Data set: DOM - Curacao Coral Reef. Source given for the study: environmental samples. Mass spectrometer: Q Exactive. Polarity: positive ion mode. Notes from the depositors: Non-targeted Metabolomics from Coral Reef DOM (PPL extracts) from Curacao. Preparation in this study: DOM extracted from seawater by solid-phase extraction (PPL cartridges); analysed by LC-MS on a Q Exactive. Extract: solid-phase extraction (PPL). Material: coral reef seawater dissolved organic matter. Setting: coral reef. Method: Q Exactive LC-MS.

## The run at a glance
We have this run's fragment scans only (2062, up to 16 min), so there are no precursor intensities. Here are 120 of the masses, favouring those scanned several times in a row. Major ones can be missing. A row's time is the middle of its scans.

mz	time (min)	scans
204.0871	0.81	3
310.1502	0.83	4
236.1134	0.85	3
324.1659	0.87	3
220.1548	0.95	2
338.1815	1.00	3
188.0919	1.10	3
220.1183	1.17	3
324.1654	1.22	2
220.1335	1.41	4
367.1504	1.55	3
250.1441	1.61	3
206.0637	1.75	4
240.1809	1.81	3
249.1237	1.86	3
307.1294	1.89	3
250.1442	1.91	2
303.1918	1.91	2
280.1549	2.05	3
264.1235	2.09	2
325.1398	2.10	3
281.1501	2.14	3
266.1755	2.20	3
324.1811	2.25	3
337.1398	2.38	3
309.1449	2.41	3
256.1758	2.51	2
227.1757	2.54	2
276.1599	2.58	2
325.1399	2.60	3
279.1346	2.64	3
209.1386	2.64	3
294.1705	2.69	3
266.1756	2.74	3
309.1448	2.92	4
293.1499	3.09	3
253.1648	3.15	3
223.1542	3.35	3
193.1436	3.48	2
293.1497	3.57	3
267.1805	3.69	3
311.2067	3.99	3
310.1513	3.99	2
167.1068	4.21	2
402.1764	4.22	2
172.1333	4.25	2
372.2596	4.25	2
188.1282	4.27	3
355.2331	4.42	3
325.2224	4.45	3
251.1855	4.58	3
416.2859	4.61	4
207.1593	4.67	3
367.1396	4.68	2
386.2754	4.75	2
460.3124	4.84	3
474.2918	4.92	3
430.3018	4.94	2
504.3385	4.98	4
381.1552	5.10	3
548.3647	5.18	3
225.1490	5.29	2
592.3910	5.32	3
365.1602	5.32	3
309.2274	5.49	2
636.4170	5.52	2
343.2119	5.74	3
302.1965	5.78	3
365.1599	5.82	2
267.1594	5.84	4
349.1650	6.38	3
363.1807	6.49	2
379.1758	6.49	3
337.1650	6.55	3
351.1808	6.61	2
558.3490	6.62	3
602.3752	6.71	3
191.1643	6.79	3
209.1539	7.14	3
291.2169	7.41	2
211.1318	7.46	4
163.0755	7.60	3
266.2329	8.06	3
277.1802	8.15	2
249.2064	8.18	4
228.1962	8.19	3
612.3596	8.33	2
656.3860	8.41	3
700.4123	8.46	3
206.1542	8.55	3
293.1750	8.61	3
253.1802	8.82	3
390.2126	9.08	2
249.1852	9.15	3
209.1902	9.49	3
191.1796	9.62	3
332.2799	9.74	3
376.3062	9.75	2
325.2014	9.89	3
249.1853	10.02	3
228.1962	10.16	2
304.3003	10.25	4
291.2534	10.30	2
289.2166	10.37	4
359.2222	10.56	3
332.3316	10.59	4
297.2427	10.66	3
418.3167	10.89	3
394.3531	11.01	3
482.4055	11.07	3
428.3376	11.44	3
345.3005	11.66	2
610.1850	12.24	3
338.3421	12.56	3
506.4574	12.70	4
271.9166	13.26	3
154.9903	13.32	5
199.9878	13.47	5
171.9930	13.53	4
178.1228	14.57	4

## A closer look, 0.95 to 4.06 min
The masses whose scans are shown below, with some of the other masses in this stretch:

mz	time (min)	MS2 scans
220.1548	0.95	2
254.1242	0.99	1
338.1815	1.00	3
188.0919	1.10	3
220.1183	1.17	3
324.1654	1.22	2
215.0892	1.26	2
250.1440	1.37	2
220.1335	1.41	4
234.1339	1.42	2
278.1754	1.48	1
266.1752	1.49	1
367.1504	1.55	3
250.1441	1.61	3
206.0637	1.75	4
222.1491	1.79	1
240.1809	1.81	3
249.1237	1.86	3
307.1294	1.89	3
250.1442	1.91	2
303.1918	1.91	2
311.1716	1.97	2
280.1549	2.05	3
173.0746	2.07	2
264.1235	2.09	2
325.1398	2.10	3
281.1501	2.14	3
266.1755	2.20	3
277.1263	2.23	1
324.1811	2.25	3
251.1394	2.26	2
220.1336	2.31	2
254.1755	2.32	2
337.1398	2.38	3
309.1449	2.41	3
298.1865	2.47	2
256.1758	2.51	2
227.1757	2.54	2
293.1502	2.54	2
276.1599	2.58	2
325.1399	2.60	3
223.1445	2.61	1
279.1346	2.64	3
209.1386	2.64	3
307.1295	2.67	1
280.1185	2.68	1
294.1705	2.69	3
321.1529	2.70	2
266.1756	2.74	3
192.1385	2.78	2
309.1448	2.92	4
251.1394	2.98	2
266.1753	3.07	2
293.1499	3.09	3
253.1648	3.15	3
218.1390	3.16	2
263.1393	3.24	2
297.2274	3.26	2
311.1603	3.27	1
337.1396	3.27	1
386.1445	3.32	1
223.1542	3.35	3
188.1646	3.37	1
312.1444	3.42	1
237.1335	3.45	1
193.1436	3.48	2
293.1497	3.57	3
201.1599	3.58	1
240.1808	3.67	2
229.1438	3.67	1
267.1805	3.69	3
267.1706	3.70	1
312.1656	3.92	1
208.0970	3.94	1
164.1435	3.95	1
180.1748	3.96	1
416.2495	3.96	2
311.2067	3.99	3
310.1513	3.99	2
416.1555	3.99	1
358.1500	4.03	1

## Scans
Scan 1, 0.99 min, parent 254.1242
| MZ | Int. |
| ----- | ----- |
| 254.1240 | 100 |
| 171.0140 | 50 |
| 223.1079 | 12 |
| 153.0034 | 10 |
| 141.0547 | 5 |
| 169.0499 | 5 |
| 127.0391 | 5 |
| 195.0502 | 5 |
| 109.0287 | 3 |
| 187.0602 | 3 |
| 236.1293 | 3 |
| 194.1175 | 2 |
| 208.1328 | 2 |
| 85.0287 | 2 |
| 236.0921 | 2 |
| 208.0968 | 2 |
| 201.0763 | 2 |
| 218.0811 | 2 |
No confident match or formula.

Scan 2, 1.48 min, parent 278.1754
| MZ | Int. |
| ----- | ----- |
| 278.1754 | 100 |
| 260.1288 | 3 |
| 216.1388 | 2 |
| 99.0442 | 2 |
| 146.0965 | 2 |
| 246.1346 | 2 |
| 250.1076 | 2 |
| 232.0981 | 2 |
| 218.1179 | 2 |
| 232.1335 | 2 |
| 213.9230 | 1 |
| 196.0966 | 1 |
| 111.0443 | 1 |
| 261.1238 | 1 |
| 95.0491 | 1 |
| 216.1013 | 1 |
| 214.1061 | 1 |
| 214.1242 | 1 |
C16H24NO3+; most likely C16H23NO3 as [M+H]+. No structure assigned. Estimated probability 0.73.
Assigned peaks: m/z 95.0491 C6H7O+ | m/z 99.0442 C5H7O2+ | m/z 111.0443 C6H7O2+ | m/z 146.0965 C10H12N+ | m/z 196.0966 C10H14NO3+ (C6H10 lost) | m/z 216.1013 C13H14NO2+ | m/z 216.1388 C14H18NO+ (C2H6O2 lost) | m/z 218.1179 C13H16NO2+ (C3H8O lost) | m/z 232.1335 C14H18NO2+ (C2H6O lost) | m/z 278.1754 C16H24NO3+ precursor

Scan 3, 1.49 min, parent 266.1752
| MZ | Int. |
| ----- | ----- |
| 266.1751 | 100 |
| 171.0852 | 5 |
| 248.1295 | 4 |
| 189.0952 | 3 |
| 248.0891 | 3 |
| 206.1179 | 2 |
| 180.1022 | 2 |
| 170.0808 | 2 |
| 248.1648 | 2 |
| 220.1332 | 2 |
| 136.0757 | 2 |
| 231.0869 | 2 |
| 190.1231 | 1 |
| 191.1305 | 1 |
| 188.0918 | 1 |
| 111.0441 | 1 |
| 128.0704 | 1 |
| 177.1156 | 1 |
The ion is C15H24NO3+. Estimated probability 0.92.
Assigned peaks: m/z 111.0441 C6H7O2+ | m/z 128.0704 C6H10NO2+ | m/z 136.0757 C8H10NO+ | m/z 170.0808 C8H12NO3+ (C7H12 lost) | m/z 177.1156 C11H15NO+• | m/z 180.1022 C10H14NO2+ (C5H10O lost) | m/z 190.1231 C12H16NO+ (C3H8O2 lost) | m/z 191.1305 C12H17NO+• | m/z 206.1179 C12H16NO2+ (C3H8O lost) | m/z 220.1332 C13H18NO2+ (C2H6O lost) | m/z 248.1648 C15H22NO2+ (H2O lost) | m/z 266.1751 C15H24NO3+ precursor

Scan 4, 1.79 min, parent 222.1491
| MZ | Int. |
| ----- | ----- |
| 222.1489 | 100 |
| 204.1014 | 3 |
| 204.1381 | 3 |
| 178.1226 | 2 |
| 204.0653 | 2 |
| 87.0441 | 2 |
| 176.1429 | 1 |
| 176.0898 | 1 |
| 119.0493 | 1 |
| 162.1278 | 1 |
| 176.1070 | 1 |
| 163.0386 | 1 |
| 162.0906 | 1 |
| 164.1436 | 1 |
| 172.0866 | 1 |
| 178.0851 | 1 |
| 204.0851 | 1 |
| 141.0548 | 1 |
Best ion formula, uncertain: C13H20NO2+. Estimated probability 0.55.
Assigned peaks: m/z 87.0441 C4H7O2+ | m/z 119.0493 C8H7O+ | m/z 162.0906 C10H12NO+ (C3H8O lost) | m/z 162.1278 C11H16N+ (C2H4O2 lost) | m/z 164.1436 C11H18N+ (C2H2O2 lost) | m/z 176.1070 C11H14NO+ (C2H6O lost) | m/z 176.1429 C12H18N+ (CH2O2 lost) | m/z 178.1226 C11H16NO+ (C2H4O lost) | m/z 204.1381 C13H18NO+ (H2O lost) | m/z 222.1489 C13H20NO2+ precursor

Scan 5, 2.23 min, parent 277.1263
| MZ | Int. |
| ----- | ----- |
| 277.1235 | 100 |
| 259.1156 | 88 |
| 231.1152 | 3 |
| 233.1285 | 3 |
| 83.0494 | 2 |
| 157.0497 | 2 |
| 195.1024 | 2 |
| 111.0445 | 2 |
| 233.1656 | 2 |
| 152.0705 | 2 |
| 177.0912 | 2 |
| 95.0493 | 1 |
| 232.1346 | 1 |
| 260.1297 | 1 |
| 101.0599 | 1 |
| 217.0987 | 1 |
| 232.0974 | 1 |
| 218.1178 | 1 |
Neutral losses: H2O to 259.1156. Ranked ion formulas (unconfirmed): C16H21O2S+ 0.47; C10H22NaO7+ 0.14.

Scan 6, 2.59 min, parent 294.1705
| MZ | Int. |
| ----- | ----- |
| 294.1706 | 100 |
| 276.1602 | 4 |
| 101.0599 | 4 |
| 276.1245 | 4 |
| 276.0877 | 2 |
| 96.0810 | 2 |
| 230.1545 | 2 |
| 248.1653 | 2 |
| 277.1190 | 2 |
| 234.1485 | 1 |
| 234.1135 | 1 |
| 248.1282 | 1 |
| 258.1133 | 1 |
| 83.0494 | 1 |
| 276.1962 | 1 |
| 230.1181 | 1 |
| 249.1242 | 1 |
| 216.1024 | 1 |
The ion is C16H24NO4+. Estimated probability 0.96.
Assigned peaks: m/z 83.0494 C5H7O+ | m/z 96.0810 C6H10N+ | m/z 101.0599 C5H9O2+ | m/z 216.1024 C13H14NO2+ | m/z 230.1181 C14H16NO2+ | m/z 230.1545 C15H20NO+ (CH2O2 + H2O lost) | m/z 234.1135 C13H16NO3+ (C3H8O lost) | m/z 234.1485 C14H20NO2+ (C2H4O2 lost) | m/z 248.1282 C14H18NO3+ (C2H6O lost) | m/z 248.1653 C15H22NO2+ (CH2O2 lost) | m/z 276.1602 C16H22NO3+ (H2O lost) | m/z 294.1706 C16H24NO4+ precursor

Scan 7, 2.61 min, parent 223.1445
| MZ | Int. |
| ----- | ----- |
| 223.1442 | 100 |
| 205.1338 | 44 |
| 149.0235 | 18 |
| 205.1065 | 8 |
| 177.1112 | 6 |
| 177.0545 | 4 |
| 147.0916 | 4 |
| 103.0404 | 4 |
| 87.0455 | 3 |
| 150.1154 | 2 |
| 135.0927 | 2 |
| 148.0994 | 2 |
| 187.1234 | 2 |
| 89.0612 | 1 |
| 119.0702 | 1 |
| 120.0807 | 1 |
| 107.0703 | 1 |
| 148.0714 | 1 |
The ion is C12H19N2O2+. Estimated probability 0.91.
Assigned peaks: m/z 147.0916 C9H11N2+ (C3H8O2 lost) | m/z 187.1234 C12H15N2+ (2 H2O lost) | m/z 205.1338 C12H17N2O+ (H2O lost) | m/z 223.1442 C12H19N2O2+ precursor

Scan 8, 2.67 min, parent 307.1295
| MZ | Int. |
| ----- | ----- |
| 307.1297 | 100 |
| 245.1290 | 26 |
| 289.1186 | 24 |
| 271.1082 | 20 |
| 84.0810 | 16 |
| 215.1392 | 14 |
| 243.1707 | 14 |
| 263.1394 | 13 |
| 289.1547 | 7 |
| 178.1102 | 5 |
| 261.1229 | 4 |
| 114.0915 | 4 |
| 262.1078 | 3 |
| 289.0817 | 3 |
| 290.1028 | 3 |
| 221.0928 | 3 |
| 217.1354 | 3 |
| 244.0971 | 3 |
Best ion formula, uncertain: C15H19N2O5+. Estimated probability 0.77.
Assigned peaks: m/z 84.0810 C5H10N+ | m/z 114.0915 C6H12NO+ | m/z 178.1102 C10H14N2O+• | m/z 221.0928 C11H13N2O3+ (C4H6O2 lost) | m/z 244.0971 C14H14NO3+ (CH5NO2 lost) | m/z 245.1290 C14H17N2O2+ (CH2O3 lost) | m/z 261.1229 C14H17N2O3+ (CH2O2 lost) | m/z 262.1078 C14H16NO4+ (CH3NO lost) | m/z 263.1394 C14H19N2O3+ (CO2 lost) | m/z 271.1082 C15H15N2O3+ (2 H2O lost) | m/z 289.1186 C15H17N2O4+ (H2O lost) | m/z 290.1028 C15H16NO5+ (NH3 lost) | m/z 307.1297 C15H19N2O5+ precursor

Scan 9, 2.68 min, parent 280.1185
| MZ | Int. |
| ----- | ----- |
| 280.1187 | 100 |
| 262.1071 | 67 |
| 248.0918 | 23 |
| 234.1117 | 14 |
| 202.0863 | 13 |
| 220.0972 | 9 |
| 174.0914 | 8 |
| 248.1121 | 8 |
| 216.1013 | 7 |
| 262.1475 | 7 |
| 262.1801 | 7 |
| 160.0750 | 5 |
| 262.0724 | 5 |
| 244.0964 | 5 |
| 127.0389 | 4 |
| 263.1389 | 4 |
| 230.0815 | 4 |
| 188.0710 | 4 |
The ion is C14H18NO5+. Estimated probability 1.00.
Assigned peaks: m/z 127.0389 C6H7O3+ | m/z 160.0750 C10H10NO+ | m/z 174.0914 C11H12NO+ | m/z 188.0710 C11H10NO2+ (C3H8O3 lost) | m/z 202.0863 C12H12NO2+ (C2H6O3 lost) | m/z 216.1013 C13H14NO2+ (CH2O2 + H2O lost) | m/z 220.0972 C12H14NO3+ (C2H4O2 lost) | m/z 230.0815 C13H12NO3+ | m/z 234.1117 C13H16NO3+ (CH2O2 lost) | m/z 244.0964 C14H14NO3+ (2 H2O lost) | m/z 248.0918 C13H14NO4+ (CH4O lost) | m/z 262.1071 C14H16NO4+ (H2O lost) | m/z 280.1187 C14H18NO5+ precursor

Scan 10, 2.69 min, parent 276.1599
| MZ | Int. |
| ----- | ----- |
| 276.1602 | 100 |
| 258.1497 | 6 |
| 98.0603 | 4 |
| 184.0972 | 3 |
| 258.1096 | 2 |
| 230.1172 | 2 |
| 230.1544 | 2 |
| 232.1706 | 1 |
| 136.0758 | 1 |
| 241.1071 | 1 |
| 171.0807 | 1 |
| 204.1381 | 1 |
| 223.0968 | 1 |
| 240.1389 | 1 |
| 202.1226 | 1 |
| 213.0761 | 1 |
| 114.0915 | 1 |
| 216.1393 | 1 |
The ion is C16H22NO3+. Estimated probability 1.00.
Assigned peaks: m/z 98.0603 C5H8NO+ | m/z 114.0915 C6H12NO+ | m/z 136.0758 C8H10NO+ | m/z 171.0807 C12H11O+ | m/z 184.0972 C9H14NO3+ (C7H8 lost) | m/z 202.1226 C13H16NO+ (C3H6O2 lost) | m/z 204.1381 C13H18NO+ (C3H4O2 lost) | m/z 216.1393 C14H18NO+ (C2H4O2 lost) | m/z 230.1172 C14H16NO2+ (C2H6O lost) | m/z 230.1544 C15H20NO+ (CH2O2 lost) | m/z 232.1706 C15H22NO+ (CO2 lost) | m/z 240.1389 C16H18NO+ (2 H2O lost) | m/z 258.1497 C16H20NO2+ (H2O lost) | m/z 276.1602 C16H22NO3+ precursor

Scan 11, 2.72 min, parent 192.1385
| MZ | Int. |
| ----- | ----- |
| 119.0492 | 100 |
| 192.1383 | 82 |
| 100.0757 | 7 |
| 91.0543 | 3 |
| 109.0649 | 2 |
The ion is C12H18NO+. Estimated probability 1.00. Class: Benzene and substituted derivatives.
Assigned peaks: m/z 100.0757 C5H10NO+ (C7H8 lost) | m/z 119.0492 C8H7O+ (C4H11N lost) | m/z 192.1383 C12H18NO+ precursor

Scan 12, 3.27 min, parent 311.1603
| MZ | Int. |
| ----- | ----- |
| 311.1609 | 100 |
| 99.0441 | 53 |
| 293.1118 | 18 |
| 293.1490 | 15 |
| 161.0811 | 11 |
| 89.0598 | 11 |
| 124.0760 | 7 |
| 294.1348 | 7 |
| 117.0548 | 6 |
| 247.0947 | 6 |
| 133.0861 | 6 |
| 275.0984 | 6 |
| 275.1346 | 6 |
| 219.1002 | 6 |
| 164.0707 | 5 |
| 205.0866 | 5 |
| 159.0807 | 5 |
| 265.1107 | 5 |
The ion is C15H23N2O5+. Estimated probability 0.96.
Assigned peaks: m/z 89.0598 C4H9O2+ | m/z 99.0441 C5H7O2+ | m/z 117.0548 C5H9O3+ | m/z 124.0760 C7H10NO+ | m/z 133.0861 C6H13O3+ | m/z 159.0807 C11H11O+ | m/z 161.0811 C7H13O4+ | m/z 164.0707 C9H10NO2+ | m/z 205.0866 C12H13O3+ | m/z 293.1490 C15H21N2O4+ (H2O lost) | m/z 311.1609 C15H23N2O5+ precursor

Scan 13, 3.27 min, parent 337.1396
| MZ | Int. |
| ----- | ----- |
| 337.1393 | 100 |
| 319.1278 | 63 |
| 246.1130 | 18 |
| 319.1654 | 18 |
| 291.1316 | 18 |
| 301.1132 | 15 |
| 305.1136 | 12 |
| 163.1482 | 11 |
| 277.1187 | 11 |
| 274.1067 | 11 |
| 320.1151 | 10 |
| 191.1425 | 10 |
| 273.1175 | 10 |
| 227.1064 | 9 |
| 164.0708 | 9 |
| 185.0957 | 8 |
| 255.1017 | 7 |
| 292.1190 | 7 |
Best ion formula, uncertain: C16H21N2O6+. A better scan would help confirm this.

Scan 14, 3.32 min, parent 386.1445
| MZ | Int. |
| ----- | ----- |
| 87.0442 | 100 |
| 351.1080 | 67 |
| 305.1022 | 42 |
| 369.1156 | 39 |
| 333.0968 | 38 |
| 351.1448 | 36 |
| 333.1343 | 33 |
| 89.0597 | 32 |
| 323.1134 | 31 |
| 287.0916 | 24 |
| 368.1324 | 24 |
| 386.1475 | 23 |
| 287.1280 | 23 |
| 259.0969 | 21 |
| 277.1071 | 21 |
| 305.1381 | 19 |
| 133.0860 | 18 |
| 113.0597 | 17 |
C17H24NO9+; most likely C17H20O9 as [M+NH4]+. No structure assigned. Estimated probability 0.94.
Assigned peaks: m/z 87.0442 C4H7O2+ | m/z 89.0597 C4H9O2+ | m/z 113.0597 C6H9O2+ | m/z 133.0860 C6H13O3+ | m/z 259.0969 C15H15O4+ | m/z 277.1071 C15H17O5+ | m/z 287.0916 C16H15O5+ | m/z 305.1022 C16H17O6+ | m/z 323.1134 C16H19O7+ (CH5NO2 lost) | m/z 333.0968 C17H17O7+ (2 H2O + NH3 lost) | m/z 351.1080 C17H19O8+ (H2O + NH3 lost) | m/z 386.1475 C17H24NO9+ precursor

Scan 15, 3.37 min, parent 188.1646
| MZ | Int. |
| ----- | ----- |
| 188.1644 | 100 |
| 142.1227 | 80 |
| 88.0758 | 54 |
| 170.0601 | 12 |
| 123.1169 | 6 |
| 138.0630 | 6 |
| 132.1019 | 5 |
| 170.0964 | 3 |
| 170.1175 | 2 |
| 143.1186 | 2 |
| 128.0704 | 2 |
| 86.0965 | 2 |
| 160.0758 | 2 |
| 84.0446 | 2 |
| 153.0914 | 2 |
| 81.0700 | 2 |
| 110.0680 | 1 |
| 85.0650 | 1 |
C10H22NO2+; most likely C10H21NO2 as [M+H]+. No structure assigned. Estimated probability 0.76.
Assigned peaks: m/z 88.0758 C4H10NO+ | m/z 123.1169 C9H15+ | m/z 132.1019 C6H14NO2+ (C4H8 lost) | m/z 142.1227 C8H16NO+ (C2H6O lost) | m/z 188.1644 C10H22NO2+ precursor

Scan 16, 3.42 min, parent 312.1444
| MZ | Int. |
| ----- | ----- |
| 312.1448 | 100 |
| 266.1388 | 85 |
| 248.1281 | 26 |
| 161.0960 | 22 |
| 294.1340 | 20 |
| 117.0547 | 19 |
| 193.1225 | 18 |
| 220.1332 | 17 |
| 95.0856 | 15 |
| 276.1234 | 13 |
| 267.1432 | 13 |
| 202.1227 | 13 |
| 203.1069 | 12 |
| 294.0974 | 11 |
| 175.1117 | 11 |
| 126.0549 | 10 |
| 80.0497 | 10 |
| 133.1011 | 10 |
C15H22NO6+; most likely C15H21NO6 as [M+H]+. No structure assigned. Estimated probability 0.98.
Ranked candidates for C15H21NO6 [M+H]+: Domoic acid, CC(=CC=CC(C)C(=O)O)C1CNC(C(=O)O)C1CC(=O)O, p=11% | other, p=89%
Assigned peaks: m/z 80.0497 C5H6N+ | m/z 95.0856 C7H11+ | m/z 117.0547 C5H9O3+ | m/z 126.0549 C6H8NO2+ | m/z 133.1011 C10H13+ | m/z 161.0960 C11H13O+ | m/z 175.1117 C12H15O+ | m/z 193.1225 C12H17O2+ | m/z 202.1227 C13H16NO+ | m/z 203.1069 C13H15O2+ | m/z 220.1332 C13H18NO2+ (C2H4O4 lost) | m/z 248.1281 C14H18NO3+ (CH2O2 + H2O lost) | m/z 266.1388 C14H20NO4+ (CH2O2 lost) | m/z 276.1234 C15H18NO4+ (2 H2O lost) | m/z 294.1340 C15H20NO5+ (H2O lost) | m/z 312.1448 C15H22NO6+ precursor

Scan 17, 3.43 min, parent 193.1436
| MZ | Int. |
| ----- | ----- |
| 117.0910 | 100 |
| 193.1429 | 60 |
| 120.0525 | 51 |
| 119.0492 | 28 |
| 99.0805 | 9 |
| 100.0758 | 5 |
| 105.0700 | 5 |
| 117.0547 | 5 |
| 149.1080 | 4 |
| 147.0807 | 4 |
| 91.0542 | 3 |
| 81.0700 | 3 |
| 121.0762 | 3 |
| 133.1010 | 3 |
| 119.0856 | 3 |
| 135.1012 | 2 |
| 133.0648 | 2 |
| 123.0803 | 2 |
C9H21O4+; most likely C9H20O4 as [M+H]+. No structure assigned. Estimated probability 0.97. Class: Organooxygen compounds.
Ranked candidates for C9H20O4 [M+H]+: 3-[3-(3-hydroxypropoxy)propoxy]propan-1-ol, OCCCOCCCOCCCO, p=6% | 1-[2-(2-hydroxypropoxy)propoxy]propan-2-ol, CC(O)COCC(C)OCC(C)O, p=6% | 2-[2-(2-hydroxypropoxy)propoxy]propan-1-ol, CC(O)COC(C)COC(C)CO, p=4% | 2-[1-(2-hydroxypropoxy)propan-2-yloxy]propan-1-ol, CC(O)COCC(C)OC(C)CO, p=4% | other, p=80%
Assigned peaks: m/z 99.0805 C6H11O+ | m/z 105.0700 C8H9+ | m/z 117.0910 C6H13O2+ (C3H8O2 lost) | m/z 193.1429 C9H21O4+ precursor

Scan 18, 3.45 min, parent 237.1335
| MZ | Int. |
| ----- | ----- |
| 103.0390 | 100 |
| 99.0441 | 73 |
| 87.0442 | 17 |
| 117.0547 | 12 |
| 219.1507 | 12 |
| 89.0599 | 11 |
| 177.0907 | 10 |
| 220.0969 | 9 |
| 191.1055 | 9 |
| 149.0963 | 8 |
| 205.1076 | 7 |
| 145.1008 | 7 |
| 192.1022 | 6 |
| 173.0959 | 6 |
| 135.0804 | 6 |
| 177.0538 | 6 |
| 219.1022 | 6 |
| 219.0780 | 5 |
C10H21O6+; most likely C10H20O6 as [M+H]+. No structure assigned. Estimated probability 0.77.
Assigned peaks: m/z 87.0442 C4H7O2+ | m/z 89.0599 C4H9O2+ | m/z 99.0441 C5H7O2+ | m/z 103.0390 C4H7O3+ | m/z 117.0547 C5H9O3+ | m/z 135.0804 C9H11O+ | m/z 205.1076 C9H17O5+ (CH4O lost)

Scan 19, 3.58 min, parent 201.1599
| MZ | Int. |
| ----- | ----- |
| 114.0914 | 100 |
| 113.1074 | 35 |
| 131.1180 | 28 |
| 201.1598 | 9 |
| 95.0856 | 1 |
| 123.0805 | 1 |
C10H21N2O2+; most likely C10H20N2O2 as [M+H]+. No structure assigned. Estimated probability 0.98.
Assigned peaks: m/z 113.1074 C6H13N2+ (C4H8O2 lost) | m/z 114.0914 C6H12NO+ (C4H9NO lost) | m/z 131.1180 C6H15N2O+ (C4H6O lost) | m/z 201.1598 C10H21N2O2+ precursor

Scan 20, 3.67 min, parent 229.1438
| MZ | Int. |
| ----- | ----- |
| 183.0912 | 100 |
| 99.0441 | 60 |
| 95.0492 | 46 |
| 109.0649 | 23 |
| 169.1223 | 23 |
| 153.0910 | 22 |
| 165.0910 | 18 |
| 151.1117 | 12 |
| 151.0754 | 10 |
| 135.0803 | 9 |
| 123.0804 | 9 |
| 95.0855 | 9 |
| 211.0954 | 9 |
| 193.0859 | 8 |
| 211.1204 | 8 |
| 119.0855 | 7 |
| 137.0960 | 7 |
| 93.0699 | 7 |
C12H21O4+; most likely C12H20O4 as [M+H]+. No structure assigned. Estimated probability 0.86.
Assigned peaks: m/z 93.0699 C7H9+ | m/z 95.0492 C6H7O+ | m/z 95.0855 C7H11+ | m/z 99.0441 C5H7O2+ | m/z 109.0649 C7H9O+ | m/z 119.0855 C9H11+ | m/z 123.0804 C8H11O+ | m/z 135.0803 C9H11O+ | m/z 137.0960 C9H13O+ (C3H8O3 lost) | m/z 151.0754 C9H11O2+ | m/z 151.1117 C10H15O+ (C2H6O3 lost) | m/z 153.0910 C9H13O2+ (C3H8O2 lost) | m/z 165.0910 C10H13O2+ | m/z 169.1223 C10H17O2+ (C2H4O2 lost)

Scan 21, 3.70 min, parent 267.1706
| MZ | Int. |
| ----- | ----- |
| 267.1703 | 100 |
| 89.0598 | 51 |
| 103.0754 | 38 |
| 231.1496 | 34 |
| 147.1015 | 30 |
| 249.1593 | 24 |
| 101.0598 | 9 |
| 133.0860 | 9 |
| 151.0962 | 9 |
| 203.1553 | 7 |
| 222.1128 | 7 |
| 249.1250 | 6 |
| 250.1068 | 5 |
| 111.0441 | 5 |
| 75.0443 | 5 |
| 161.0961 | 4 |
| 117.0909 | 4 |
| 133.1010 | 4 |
The ion is C14H23N2O3+. Estimated probability 0.99.
Assigned peaks: m/z 75.0443 C3H7O2+ | m/z 101.0598 C5H9O2+ | m/z 103.0754 C5H11O2+ | m/z 111.0441 C6H7O2+ | m/z 117.0909 C6H13O2+ | m/z 133.1010 C10H13+ | m/z 147.1015 C7H15O3+ | m/z 161.0961 C11H13O+ | m/z 222.1128 C12H16NO3+ (C2H7N lost) | m/z 231.1496 C14H19N2O+ (2 H2O lost) | m/z 249.1593 C14H21N2O2+ (H2O lost) | m/z 267.1703 C14H23N2O3+ precursor

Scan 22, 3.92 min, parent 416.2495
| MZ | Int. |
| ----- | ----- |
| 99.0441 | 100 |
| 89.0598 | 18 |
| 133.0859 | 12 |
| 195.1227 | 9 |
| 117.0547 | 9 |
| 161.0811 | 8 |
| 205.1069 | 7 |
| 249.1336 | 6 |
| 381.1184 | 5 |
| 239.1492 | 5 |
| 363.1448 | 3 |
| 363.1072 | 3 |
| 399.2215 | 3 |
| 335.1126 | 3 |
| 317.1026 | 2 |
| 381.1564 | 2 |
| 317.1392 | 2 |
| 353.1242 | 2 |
C17H38NO10+; most likely C17H34O10 as [M+NH4]+. No structure assigned. Estimated probability 0.97.
Assigned peaks: m/z 89.0598 C4H9O2+ | m/z 99.0441 C5H7O2+ | m/z 117.0547 C5H9O3+ | m/z 133.0859 C6H13O3+ | m/z 161.0811 C7H13O4+ | m/z 195.1227 C8H19O5+ | m/z 205.1069 C9H17O5+ | m/z 239.1492 C10H23O6+

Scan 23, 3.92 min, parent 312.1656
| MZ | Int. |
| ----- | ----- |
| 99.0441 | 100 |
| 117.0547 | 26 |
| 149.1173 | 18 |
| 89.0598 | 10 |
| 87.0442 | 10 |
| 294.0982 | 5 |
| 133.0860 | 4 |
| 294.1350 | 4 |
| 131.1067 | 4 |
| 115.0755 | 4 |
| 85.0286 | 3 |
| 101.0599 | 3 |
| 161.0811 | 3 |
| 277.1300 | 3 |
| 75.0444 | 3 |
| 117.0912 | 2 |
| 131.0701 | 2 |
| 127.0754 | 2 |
C12H26NO8+; most likely C12H22O8 as [M+NH4]+. No structure assigned. Estimated probability 0.96.
Ranked candidates for C12H22O8 [M+NH4]+: O=C(O)CCOCCOCCOCCOCCC(=O)O, p=27% | other, p=73%
Assigned peaks: m/z 87.0442 C4H7O2+ | m/z 89.0598 C4H9O2+ | m/z 99.0441 C5H7O2+ | m/z 117.0547 C5H9O3+ | m/z 133.0860 C6H13O3+ | m/z 149.1173 C7H17O3+

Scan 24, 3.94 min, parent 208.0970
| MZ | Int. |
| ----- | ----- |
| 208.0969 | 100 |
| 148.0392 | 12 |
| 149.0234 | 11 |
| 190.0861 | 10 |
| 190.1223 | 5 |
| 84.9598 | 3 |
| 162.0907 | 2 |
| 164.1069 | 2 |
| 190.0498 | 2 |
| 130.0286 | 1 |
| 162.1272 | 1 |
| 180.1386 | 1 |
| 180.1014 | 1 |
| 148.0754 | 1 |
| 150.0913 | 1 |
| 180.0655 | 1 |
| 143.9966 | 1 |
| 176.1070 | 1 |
C11H14NO3+; most likely C11H13NO3 as [M+H]+. No structure assigned. Estimated probability 0.95. Class: Benzene and substituted derivatives.
Ranked candidates for C11H13NO3 [M+H]+: 2-(propylcarbamoyl)benzoic acid, CCCNC(=O)c1ccccc1C(=O)O, p=45% | other, p=55%
Assigned peaks: m/z 148.0392 C8H6NO2+ (C3H8O lost) | m/z 148.0754 C9H10NO+ (C2H4O2 lost) | m/z 149.0234 C8H5O3+ (C3H9N lost) | m/z 150.0913 C9H12NO+ (C2H2O2 lost) | m/z 162.0907 C10H12NO+ (CH2O2 lost) | m/z 164.1069 C10H14NO+ (CO2 lost) | m/z 180.0655 C9H10NO3+ (C2H4 lost) | m/z 180.1014 C10H14NO2+ (CO lost) | m/z 190.0861 C11H12NO2+ (H2O lost) | m/z 208.0969 C11H14NO3+ precursor

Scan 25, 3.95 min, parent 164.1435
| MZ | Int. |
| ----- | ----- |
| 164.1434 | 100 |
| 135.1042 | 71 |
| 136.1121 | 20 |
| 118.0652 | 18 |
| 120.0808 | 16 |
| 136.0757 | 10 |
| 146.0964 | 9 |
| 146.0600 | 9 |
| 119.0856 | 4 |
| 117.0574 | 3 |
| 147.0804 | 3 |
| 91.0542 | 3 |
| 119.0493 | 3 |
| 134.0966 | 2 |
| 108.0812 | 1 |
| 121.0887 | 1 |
C11H18N+; most likely C11H17N as [M+H]+. No structure assigned. Estimated probability 0.92. Class: Benzene and substituted derivatives.
Ranked candidates for C11H17N [M+H]+: N,N-diethyl-3-methylaniline, CCN(CC)c1cccc(C)c1, p=48% | N,N-diethyl-4-methylaniline, CCN(CC)c1ccc(C)cc1, p=4% | other, p=48%
Assigned peaks: m/z 91.0542 C7H7+ (C4H11N lost) | m/z 119.0856 C9H11+ (C2H7N lost) | m/z 120.0808 C8H10N+ (C3H8 lost) | m/z 135.1042 C9H13N+• | m/z 136.1121 C9H14N+ (C2H4 lost) | m/z 164.1434 C11H18N+ precursor

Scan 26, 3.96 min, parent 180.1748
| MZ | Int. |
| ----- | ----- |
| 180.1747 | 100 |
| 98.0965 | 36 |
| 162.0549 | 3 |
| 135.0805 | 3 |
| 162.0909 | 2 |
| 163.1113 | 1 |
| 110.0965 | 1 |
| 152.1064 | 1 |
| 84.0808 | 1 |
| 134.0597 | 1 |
The ion is C12H22N+. Estimated probability 0.99.
Assigned peaks: m/z 98.0965 C6H12N+ (C6H10 lost) | m/z 180.1747 C12H22N+ precursor

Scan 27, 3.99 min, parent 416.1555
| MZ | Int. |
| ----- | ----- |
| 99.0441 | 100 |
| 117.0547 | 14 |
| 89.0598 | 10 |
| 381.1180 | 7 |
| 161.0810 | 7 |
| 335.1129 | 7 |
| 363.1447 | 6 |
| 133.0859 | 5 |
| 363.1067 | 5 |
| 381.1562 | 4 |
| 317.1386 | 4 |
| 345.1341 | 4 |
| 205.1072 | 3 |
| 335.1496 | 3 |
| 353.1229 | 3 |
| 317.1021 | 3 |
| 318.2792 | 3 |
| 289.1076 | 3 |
C18H26NO10+; most likely C18H22O10 as [M+NH4]+. No structure assigned. Estimated probability 0.96.
Assigned peaks: m/z 89.0598 C4H9O2+ | m/z 99.0441 C5H7O2+ | m/z 117.0547 C5H9O3+ | m/z 133.0859 C6H13O3+ | m/z 161.0810 C7H13O4+ | m/z 335.1129 C17H19O7+ | m/z 363.1067 C18H19O8+ (2 H2O + NH3 lost) | m/z 381.1180 C18H21O9+ (H2O + NH3 lost)

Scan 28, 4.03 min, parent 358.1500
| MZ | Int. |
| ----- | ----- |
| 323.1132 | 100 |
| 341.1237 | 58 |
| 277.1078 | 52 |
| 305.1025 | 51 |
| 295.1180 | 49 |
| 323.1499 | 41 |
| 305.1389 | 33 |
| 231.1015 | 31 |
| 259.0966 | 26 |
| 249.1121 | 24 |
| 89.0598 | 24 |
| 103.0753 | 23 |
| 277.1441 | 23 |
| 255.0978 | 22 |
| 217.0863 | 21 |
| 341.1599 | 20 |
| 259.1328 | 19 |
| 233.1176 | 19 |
C16H24NO8+; most likely C16H20O8 as [M+NH4]+. No structure assigned. Estimated probability 0.98.
Assigned peaks: m/z 89.0598 C4H9O2+ | m/z 103.0753 C5H11O2+ | m/z 217.0863 C13H13O3+ | m/z 231.1015 C14H15O3+ | m/z 233.1176 C14H17O3+ | m/z 249.1121 C14H17O4+ | m/z 259.0966 C15H15O4+ | m/z 277.1078 C15H17O5+ | m/z 295.1180 C15H19O6+ (CH5NO2 lost) | m/z 305.1025 C16H17O6+ (2 H2O + NH3 lost) | m/z 323.1132 C16H19O7+ (H2O + NH3 lost) | m/z 341.1237 C16H21O8+ (NH3 lost)

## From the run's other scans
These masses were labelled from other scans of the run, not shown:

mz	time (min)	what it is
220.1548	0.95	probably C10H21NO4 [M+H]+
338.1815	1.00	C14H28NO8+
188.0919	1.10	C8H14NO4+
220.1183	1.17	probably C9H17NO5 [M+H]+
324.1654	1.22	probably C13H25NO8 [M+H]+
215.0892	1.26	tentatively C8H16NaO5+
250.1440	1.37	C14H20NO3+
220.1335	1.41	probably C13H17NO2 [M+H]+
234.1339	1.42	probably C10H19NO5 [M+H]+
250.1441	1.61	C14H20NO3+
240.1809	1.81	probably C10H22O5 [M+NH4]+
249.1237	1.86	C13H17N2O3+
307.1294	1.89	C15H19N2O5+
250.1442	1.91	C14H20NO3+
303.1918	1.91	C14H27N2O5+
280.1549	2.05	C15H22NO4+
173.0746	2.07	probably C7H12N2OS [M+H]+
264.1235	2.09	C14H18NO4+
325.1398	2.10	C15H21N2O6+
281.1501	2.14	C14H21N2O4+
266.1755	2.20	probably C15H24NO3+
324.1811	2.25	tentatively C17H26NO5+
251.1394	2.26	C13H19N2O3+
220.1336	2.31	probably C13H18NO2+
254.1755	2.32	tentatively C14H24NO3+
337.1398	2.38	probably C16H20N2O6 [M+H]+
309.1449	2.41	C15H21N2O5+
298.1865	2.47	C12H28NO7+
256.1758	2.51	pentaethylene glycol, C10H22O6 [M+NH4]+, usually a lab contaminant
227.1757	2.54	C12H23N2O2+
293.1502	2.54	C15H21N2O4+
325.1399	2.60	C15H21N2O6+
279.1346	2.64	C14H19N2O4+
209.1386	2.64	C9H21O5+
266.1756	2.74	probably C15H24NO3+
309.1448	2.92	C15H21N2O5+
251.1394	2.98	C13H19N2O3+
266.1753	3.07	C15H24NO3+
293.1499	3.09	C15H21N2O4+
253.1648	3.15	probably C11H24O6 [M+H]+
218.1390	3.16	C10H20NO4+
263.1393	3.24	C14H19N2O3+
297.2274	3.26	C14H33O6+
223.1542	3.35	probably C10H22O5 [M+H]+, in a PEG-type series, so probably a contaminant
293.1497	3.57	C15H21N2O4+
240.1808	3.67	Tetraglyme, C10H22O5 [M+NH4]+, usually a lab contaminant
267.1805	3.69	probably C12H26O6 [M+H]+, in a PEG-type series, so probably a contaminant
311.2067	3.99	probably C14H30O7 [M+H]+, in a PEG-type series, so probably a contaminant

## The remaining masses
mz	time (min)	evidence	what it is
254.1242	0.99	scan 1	unknown
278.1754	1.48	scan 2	probably C16H23NO3 [M+H]+
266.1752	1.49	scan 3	C15H24NO3+
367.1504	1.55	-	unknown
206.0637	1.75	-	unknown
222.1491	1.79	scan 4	tentatively C13H20NO2+
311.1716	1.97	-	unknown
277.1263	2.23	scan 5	unknown
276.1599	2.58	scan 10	C16H22NO3+
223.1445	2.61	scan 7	C12H19N2O2+
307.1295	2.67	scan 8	tentatively C15H19N2O5+
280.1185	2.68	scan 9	C14H18NO5+
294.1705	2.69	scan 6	C16H24NO4+
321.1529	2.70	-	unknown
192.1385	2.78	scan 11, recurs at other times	C12H18NO+ (perhaps background, or a peak's tail)
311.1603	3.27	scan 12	C15H23N2O5+
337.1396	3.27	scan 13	tentatively C16H21N2O6+
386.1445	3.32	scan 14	probably C17H20O9 [M+NH4]+
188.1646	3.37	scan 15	probably C10H21NO2 [M+H]+
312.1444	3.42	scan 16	probably C15H21NO6 [M+H]+
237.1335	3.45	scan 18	probably C10H20O6 [M+H]+
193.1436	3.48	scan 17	probably C9H20O4 [M+H]+
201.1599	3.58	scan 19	probably C10H20N2O2 [M+H]+
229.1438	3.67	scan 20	probably C12H20O4 [M+H]+
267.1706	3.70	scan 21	C14H23N2O3+
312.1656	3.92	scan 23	probably C12H22O8 [M+NH4]+
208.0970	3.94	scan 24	probably C11H13NO3 [M+H]+
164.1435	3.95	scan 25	probably C11H17N [M+H]+
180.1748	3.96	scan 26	C12H22N+
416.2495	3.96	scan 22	probably C17H34O10 [M+NH4]+, in a PEG-type series, so probably a contaminant
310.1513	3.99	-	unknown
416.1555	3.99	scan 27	probably C18H22O10 [M+NH4]+
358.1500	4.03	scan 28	probably C16H20O8 [M+NH4]+